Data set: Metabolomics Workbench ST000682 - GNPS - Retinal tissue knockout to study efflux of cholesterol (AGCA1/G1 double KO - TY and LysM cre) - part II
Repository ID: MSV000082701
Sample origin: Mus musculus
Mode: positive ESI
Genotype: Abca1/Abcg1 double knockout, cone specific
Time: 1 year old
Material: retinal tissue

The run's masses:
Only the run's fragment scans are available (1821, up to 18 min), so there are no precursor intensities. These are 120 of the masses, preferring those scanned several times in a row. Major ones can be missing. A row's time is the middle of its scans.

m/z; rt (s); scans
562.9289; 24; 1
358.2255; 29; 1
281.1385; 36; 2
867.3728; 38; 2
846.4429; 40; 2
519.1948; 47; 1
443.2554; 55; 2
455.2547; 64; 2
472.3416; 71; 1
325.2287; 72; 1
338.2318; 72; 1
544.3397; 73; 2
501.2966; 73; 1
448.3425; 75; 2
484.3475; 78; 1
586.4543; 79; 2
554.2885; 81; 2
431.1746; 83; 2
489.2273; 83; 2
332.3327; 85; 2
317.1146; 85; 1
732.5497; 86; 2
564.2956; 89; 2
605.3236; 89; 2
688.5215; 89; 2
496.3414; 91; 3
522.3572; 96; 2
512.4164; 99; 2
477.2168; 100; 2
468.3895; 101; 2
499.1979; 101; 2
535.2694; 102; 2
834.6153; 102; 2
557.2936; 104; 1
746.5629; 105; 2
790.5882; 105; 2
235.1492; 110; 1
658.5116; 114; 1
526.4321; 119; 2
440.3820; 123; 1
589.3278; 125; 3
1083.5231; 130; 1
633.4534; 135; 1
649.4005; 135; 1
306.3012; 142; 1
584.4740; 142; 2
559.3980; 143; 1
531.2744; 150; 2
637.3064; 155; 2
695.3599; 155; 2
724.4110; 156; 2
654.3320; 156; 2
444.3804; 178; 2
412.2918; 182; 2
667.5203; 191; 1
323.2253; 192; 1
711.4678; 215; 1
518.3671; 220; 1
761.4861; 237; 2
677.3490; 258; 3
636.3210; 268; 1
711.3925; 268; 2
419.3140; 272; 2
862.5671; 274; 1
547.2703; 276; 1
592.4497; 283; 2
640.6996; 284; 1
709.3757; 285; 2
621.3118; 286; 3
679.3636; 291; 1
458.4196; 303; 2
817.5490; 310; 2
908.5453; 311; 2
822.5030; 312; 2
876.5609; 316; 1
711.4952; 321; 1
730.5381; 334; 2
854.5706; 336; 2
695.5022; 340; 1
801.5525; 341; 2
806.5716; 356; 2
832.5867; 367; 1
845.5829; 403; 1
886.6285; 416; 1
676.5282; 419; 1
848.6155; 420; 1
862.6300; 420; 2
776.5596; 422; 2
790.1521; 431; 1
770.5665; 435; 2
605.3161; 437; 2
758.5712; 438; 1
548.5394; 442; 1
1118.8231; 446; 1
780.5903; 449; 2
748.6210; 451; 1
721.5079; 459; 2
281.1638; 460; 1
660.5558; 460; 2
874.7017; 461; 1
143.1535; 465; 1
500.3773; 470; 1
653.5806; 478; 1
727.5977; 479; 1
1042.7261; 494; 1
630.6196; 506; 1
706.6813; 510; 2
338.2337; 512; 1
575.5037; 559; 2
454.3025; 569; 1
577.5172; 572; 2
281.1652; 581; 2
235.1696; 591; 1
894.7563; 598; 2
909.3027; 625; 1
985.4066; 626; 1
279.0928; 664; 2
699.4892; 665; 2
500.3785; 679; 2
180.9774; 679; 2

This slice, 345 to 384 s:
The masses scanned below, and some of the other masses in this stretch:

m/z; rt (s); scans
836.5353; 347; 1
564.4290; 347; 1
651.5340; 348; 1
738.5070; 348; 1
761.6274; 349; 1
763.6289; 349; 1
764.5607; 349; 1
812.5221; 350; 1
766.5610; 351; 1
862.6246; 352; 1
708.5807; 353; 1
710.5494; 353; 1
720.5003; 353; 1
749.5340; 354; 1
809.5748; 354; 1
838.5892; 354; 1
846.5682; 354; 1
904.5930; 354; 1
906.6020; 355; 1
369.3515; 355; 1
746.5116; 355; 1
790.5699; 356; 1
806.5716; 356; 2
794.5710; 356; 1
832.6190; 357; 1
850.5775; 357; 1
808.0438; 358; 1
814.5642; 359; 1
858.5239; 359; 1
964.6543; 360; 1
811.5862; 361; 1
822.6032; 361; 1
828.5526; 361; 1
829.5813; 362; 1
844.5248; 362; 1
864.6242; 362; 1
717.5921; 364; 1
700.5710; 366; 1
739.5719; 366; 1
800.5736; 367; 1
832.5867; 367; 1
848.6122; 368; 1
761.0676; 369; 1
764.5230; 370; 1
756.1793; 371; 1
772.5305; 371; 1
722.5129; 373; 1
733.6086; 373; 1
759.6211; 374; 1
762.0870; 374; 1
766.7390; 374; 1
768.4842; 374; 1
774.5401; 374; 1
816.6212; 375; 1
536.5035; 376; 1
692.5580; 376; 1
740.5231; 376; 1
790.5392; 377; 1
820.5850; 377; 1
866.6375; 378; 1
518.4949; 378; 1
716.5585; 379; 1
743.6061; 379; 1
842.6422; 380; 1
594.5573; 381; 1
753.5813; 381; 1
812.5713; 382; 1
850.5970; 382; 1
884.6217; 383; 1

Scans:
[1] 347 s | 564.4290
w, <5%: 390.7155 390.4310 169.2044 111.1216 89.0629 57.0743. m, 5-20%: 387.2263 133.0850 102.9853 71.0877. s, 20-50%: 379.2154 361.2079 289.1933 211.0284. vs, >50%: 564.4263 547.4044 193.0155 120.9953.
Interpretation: C30H62NO6S+; most likely C30H58O6S as [M+NH4]+. No structure assigned. Confidence 0.92. Likely class: Carboxylic acids and derivatives.
Candidates for C30H58O6S [M+NH4]+, with the chance of each:
Propanoic acid, 3,3'-sulfonylbis-, didodecyl ester, CCCCCCCCCCCCOC(=O)CCS(=O)(=O)CCC(=O)OCCCCCCCCCCCC: 50%
CC(C)CCCCCCCCCOC(=O)CCS(=O)(=O)CCC(=O)OCCCCCCCCCC(C)C (in silico): 4%
something else: 46%
Fragment ions:
m/z 102.9853 C3H3O2S+
m/z 120.9953 C3H5O3S+
m/z 379.2154 C18H35O6S+
m/z 547.4044 C30H59O6S+ loss of NH3
m/z 564.4263 precursor

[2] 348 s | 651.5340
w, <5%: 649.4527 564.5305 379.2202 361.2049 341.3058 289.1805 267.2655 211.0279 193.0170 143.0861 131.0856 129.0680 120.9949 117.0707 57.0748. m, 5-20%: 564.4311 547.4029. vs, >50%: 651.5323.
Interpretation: Small ions: 131.0856 C10H11+, 117.0707 C9H9+.

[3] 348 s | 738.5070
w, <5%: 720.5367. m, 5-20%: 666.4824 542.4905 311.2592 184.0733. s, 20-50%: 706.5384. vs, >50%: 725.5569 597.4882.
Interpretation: Ion formula C41H73NO8P+; adduct and structure open. Confidence 0.99. Likely class: Glycerophospholipids.
Fragment ions:
m/z 184.0733 C5H15NO4P+
m/z 311.2592 C19H35O3+
m/z 597.4882 C39H65O4+
m/z 666.4824 C38H69NO6P+ loss of C3H4O2

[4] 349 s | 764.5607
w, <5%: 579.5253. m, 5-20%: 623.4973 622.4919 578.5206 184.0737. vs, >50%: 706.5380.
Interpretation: Ion formula probably C44H79NO7P+. Some main peaks are unassigned, so the spectrum may be mixed.

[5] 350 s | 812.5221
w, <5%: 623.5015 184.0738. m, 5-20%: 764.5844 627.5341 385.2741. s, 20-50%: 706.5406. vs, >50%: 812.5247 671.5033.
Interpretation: PE 42:10, C47H74NO8P, [M+H]+; phosphatidylethanolamine by its class-specific fragments.
Fragment ions:
m/z 385.2741 C25H37O3+
m/z 627.5341 C41H71O4+
m/z 671.5033 C45H67O4+
m/z 706.5406 C45H72NO5+
m/z 812.5247 precursor

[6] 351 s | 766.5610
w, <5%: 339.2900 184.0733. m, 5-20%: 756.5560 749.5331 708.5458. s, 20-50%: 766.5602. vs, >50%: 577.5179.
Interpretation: PG 34:1, C40H77O10P, [M+NH4]+; phosphatidylglycerol (or its isomer BMP) by its class-specific fragments.
Fragment ions:
m/z 577.5179 C37H69O4+
m/z 749.5331 C40H78O10P+ loss of NH3
m/z 766.5602 precursor

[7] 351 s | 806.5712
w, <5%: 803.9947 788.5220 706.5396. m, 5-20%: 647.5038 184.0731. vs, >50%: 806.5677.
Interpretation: [M+H]+ of PC 38:6, C46H80NO8P (rule-based lipid annotation).
Fragment ions:
m/z 184.0731 C5H15NO4P+
m/z 806.5677 precursor

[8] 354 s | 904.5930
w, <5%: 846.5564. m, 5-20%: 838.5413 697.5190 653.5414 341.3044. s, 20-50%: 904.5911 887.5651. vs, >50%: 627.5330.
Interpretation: phosphatidylinositol; PI 38:4; C47H83O13P; [M+NH4]+.
Fragment ions:
m/z 341.3044 C21H41O3+
m/z 627.5330 C41H71O4+
m/z 697.5190 C40H74O7P+
m/z 838.5413 C42H81NO13P+ loss of C5H6
m/z 887.5651 C47H84O13P+ loss of NH3
m/z 904.5911 precursor

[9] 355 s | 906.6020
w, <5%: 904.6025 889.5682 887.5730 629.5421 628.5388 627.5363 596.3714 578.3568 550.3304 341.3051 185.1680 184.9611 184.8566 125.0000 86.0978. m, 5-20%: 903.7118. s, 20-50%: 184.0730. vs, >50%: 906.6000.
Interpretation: Level 3: PC 46:12 | C54H84NO8P | [M+H]+.
Fragment ions:
m/z 125.0000 C2H6O4P+
m/z 184.0730 C5H15NO4P+
m/z 627.5363 C41H71O4+
m/z 906.6000 precursor

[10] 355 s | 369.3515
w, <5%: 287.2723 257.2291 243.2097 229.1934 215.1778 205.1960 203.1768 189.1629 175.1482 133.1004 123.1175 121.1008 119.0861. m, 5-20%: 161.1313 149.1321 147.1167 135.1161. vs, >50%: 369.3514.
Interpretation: Tentatively Cholesterol, CC(C)CCCC(C)C1CCC2C3CC=C4CC(O)CCC4(C)C3CCC12C or a related isomer (C27H46O, [M+H-H2O]+). Confidence 0.60. Likely class: Steroids and steroid derivatives.
Candidates for C27H46O [M+H-H2O]+, with the chance of each:
Cholesterol, CC(C)CCCC(C)C1CCC2C3CC=C4CC(O)CCC4(C)C3CCC12C: 30%
something else: 70%
Fragment ions:
m/z 119.0861 C9H11+
m/z 121.1008 C9H13+
m/z 123.1175 C9H15+
m/z 133.1004 C10H13+
m/z 135.1161 C10H15+
m/z 147.1167 C11H15+
m/z 149.1321 C11H17+
m/z 175.1482 C13H19+
m/z 189.1629 C14H21+
m/z 205.1960 C15H25+
m/z 243.2097 C18H27+
m/z 287.2723 C21H35+ loss of C6H10
m/z 369.3514 precursor

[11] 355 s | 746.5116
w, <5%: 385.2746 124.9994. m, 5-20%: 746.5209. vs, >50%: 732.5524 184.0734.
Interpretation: Ion formula probably C43H73NO7P+. This scan alone may not settle the call. Confidence 0.75.
Fragment ions:
m/z 184.0734 C5H15NO4P+

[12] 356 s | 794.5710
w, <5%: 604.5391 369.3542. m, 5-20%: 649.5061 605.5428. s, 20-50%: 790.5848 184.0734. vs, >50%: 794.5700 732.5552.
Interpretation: Ion formula C45H81NO8P+; adduct and structure open.

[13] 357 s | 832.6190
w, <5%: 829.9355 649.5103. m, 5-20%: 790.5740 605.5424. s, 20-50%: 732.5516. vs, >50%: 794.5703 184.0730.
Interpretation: The ion is best explained as C49H87NO7P+.
Fragment ions:
m/z 184.0730 C5H15NO4P+
m/z 732.5516 C47H75NO3P+
m/z 790.5740 C46H81NO7P+ loss of C3H6

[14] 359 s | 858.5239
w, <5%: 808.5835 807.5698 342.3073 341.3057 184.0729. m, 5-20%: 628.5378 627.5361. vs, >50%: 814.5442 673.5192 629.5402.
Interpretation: Ion formula probably C46H78NNaO10P+. Another ion of the same compound would help confirm this.

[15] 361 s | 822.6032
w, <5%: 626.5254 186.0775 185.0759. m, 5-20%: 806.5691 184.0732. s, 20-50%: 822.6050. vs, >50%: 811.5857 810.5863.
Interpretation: Ion formula probably C47H85NO8P+. Some main peaks are unassigned, so the spectrum may be mixed.

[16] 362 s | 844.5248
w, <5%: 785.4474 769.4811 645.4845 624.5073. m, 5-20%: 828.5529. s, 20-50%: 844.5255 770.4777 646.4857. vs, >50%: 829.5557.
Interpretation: Ion formula probably C46H80KNO8P+. Another ion of the same compound would help confirm this. Some main peaks are unassigned, so the spectrum may be mixed.

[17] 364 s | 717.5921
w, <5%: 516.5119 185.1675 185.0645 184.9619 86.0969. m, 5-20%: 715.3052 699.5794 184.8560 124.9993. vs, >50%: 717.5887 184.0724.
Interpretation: [M+H]+ of SM 35:1;O2, C40H81N2O6P (rule-based lipid annotation).
Fragment ions:
m/z 124.9993 C2H6O4P+
m/z 184.0724 C5H15NO4P+
m/z 699.5794 C40H80N2O5P+ loss of H2O
m/z 717.5887 precursor

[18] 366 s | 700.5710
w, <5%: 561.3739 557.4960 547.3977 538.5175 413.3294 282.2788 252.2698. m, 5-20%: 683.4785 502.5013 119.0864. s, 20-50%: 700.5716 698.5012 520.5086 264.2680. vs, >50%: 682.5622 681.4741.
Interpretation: Ion formula C40H78NO8+; adduct and structure open. Some main peaks are unassigned, so the spectrum may be mixed.

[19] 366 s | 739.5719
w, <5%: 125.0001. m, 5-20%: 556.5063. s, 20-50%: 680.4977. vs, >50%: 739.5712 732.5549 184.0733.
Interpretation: Elutes with scan 17, and the two masses fit one molecule, C40H81N2O6P, as [M+H]+ there and [M+Na]+ here. The ion is then C40H81N2NaO6P+.
Fragment ions:
m/z 680.4977 C37H72NNaO6P+ loss of C3H9N
m/z 739.5712 precursor

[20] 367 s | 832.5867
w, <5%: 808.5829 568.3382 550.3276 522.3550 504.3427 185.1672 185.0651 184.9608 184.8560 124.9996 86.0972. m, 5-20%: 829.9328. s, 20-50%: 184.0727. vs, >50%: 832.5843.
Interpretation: Fragments are those of a phosphatidylcholine. Mass fits PC 40:7, C48H82NO8P, as [M+H]+. Sum composition; the individual chains are not resolved.
Fragment ions:
m/z 124.9996 C2H6O4P+
m/z 184.0727 C5H15NO4P+
m/z 832.5843 precursor

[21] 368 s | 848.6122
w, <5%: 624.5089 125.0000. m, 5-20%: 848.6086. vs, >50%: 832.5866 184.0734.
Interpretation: Level 4: C49H87NO8P+.
Fragment ions:
m/z 184.0734 C5H15NO4P+
m/z 832.5866 C48H83NO8P+ loss of CH4
m/z 848.6086 precursor

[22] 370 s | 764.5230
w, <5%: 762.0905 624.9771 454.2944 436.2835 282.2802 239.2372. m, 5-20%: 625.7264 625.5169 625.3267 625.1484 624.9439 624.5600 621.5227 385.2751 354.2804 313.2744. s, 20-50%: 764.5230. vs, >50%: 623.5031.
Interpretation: [M+H]+ of PE 38:6, C43H74NO8P (rule-based lipid annotation). Only the total of carbons and double bonds is known.
Fragment ions:
m/z 239.2372 C16H31O+
m/z 313.2744 C19H37O3+
m/z 354.2804 C24H36NO+
m/z 385.2751 C25H37O3+
m/z 621.5227 C42H69O3+
m/z 623.5031 C41H67O4+
m/z 625.5169 C41H69O4+
m/z 764.5230 precursor

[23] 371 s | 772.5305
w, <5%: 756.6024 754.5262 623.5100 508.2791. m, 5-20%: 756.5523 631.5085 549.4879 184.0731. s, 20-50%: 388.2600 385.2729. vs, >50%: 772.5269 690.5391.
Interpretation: Ion formula C45H75NO7P+; adduct and structure open. Confidence 0.99. Likely class: Glycerophospholipids.
Fragment ions:
m/z 184.0731 C5H15NO4P+
m/z 388.2600 C20H39NO4P+
m/z 549.4879 C35H65O4+
m/z 631.5085 C43H67O3+
m/z 772.5269 precursor

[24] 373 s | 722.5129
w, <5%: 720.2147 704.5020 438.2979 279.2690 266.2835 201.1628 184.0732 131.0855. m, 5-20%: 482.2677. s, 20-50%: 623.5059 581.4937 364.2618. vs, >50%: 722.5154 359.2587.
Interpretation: Ion formula C41H73NO7P+; adduct and structure open. Confidence 1.00. Likely class: Glycerophospholipids.
Fragment ions:
m/z 184.0732 C5H15NO4P+
m/z 266.2835 C18H36N+
m/z 279.2690 C19H35O+
m/z 359.2587 C23H35O3+
m/z 482.2677 C25H41NO6P+
m/z 581.4937 C39H65O3+
m/z 623.5059 C41H67O4+
m/z 704.5020 C41H71NO6P+ loss of H2O
m/z 722.5154 precursor

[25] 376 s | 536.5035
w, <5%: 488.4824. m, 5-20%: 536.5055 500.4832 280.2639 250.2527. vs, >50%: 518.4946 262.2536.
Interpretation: C34H66NO3+; most likely C34H65NO3 as [M+H]+. No structure assigned. Confidence 1.00. Likely class: Sphingolipids.
Fragment ions:
m/z 250.2527 C17H32N+
m/z 262.2536 C18H32N+
m/z 280.2639 C18H34NO+
m/z 500.4832 C34H62NO+ loss of 2 H2O
m/z 518.4946 C34H64NO2+ loss of H2O
m/z 536.5055 precursor

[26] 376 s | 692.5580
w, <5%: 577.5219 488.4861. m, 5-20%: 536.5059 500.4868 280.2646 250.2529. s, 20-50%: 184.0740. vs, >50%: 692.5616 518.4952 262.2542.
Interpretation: Likely inorganic or metal-containing ion. This scan alone may not settle the call. Confidence 0.69.

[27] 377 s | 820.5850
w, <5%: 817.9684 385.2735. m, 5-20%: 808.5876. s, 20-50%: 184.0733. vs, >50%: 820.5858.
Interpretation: C47H83NO8P+; most likely C47H82NO8P as [M+H]+. No structure assigned. Confidence 0.89. Likely class: Glycerophospholipids.
Fragment ions:
m/z 184.0733 C5H15NO4P+
m/z 820.5858 precursor

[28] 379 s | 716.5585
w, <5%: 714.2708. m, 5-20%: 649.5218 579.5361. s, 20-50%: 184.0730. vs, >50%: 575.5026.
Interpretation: C40H79NO7P+; most likely C40H78NO7P as [M+H]+. No structure assigned. Confidence 0.81. Likely class: Glycerophospholipids.
Fragment ions:
m/z 184.0730 C5H15NO4P+
m/z 575.5026 C37H67O4+
m/z 579.5361 C37H71O4+

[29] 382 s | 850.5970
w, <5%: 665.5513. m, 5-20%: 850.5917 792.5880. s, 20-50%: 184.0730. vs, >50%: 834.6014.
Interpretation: Ion formula probably C48H85NO9P+. This scan alone may not settle the call.

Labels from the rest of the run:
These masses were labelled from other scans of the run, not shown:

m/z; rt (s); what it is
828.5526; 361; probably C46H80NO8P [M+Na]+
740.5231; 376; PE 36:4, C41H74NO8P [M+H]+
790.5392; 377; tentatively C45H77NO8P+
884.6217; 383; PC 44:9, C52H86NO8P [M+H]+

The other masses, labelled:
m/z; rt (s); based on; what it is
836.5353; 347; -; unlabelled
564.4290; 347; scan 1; probably C30H58O6S [M+NH4]+
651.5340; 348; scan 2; unlabelled
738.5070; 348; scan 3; C41H73NO8P+
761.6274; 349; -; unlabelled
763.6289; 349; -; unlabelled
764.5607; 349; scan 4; tentatively C44H79NO7P+ (the spectrum may be mixed)
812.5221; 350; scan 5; PE 42:10, C47H74NO8P [M+H]+
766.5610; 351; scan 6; PG 34:1 or its isomer BMP, C40H77O10P [M+NH4]+
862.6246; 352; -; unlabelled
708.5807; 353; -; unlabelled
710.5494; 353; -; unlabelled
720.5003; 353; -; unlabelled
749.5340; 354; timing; probably [M+H]+ of the molecule that gives 766.5610 (PG 34:1 or its isomer BMP)
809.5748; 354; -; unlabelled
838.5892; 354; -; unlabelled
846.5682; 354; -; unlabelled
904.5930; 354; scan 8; PI 38:4, C47H83O13P [M+NH4]+
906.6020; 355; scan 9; PC 46:12, C54H84NO8P [M+H]+
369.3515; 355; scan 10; tentatively Cholesterol or an isomer, C27H46O [M+H-H2O]+
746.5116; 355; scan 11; tentatively C43H73NO7P+
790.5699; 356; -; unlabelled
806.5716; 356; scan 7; PC 38:6, C46H80NO8P [M+H]+
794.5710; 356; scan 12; probably C45H81NO8P+
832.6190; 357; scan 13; C49H87NO7P+
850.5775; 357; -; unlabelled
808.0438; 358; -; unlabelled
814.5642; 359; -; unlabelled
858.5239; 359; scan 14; tentatively C46H78NNaO10P+
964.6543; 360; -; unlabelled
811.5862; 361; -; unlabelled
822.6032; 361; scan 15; tentatively C47H85NO8P+ (the spectrum may be mixed)
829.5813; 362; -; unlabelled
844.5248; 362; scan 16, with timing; probably [M+K]+ of the molecule that gives 828.5526 (C46H80NO8P)
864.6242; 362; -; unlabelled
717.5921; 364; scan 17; SM 35:1;O2, C40H81N2O6P [M+H]+
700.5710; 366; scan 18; probably C40H78NO8+ (the spectrum may be mixed)
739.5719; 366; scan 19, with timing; probably [M+Na]+ of the molecule that gives 717.5921 (SM 35:1;O2)
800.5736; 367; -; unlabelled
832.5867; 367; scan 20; PC 40:7, C48H82NO8P [M+H]+
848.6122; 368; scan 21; C49H87NO8P+
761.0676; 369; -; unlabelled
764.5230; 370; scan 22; PE 38:6, C43H74NO8P [M+H]+
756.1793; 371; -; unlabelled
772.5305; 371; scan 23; C45H75NO7P+
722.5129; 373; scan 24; C41H73NO7P+
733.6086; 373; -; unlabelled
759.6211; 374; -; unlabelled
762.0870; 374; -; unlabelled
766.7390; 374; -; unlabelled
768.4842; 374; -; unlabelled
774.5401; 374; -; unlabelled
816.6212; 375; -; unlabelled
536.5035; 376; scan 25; probably C34H65NO3 [M+H]+
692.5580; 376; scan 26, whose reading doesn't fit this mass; unlabelled
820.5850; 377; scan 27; probably C47H82NO8P [M+H]+
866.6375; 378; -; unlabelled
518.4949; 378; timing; probably [M+H-H2O]+ of the molecule that gives 536.5035 (C34H65NO3)
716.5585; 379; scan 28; probably C40H78NO7P [M+H]+
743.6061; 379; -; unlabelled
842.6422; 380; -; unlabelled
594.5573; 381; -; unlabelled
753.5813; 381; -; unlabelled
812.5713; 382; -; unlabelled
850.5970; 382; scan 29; tentatively C48H85NO9P+

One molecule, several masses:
- At 351 s, 2 masses probably come from one molecule, PG 34:1 or its isomer BMP (C40H77O10P): 766.5610 [M+NH4]+ and 749.5340 [M+H]+.
- At 361 s, 2 masses probably come from one molecule, C46H80NO8P: 828.5526 [M+Na]+ and 844.5248 [M+K]+.
- At 364 s, 2 masses probably come from one molecule, SM 35:1;O2 (C40H81N2O6P): 717.5921 [M+H]+ and 739.5719 [M+Na]+.
- At 376 s, 2 masses probably come from one molecule, C34H65NO3: 536.5035 [M+H]+ and 518.4949 [M+H-H2O]+.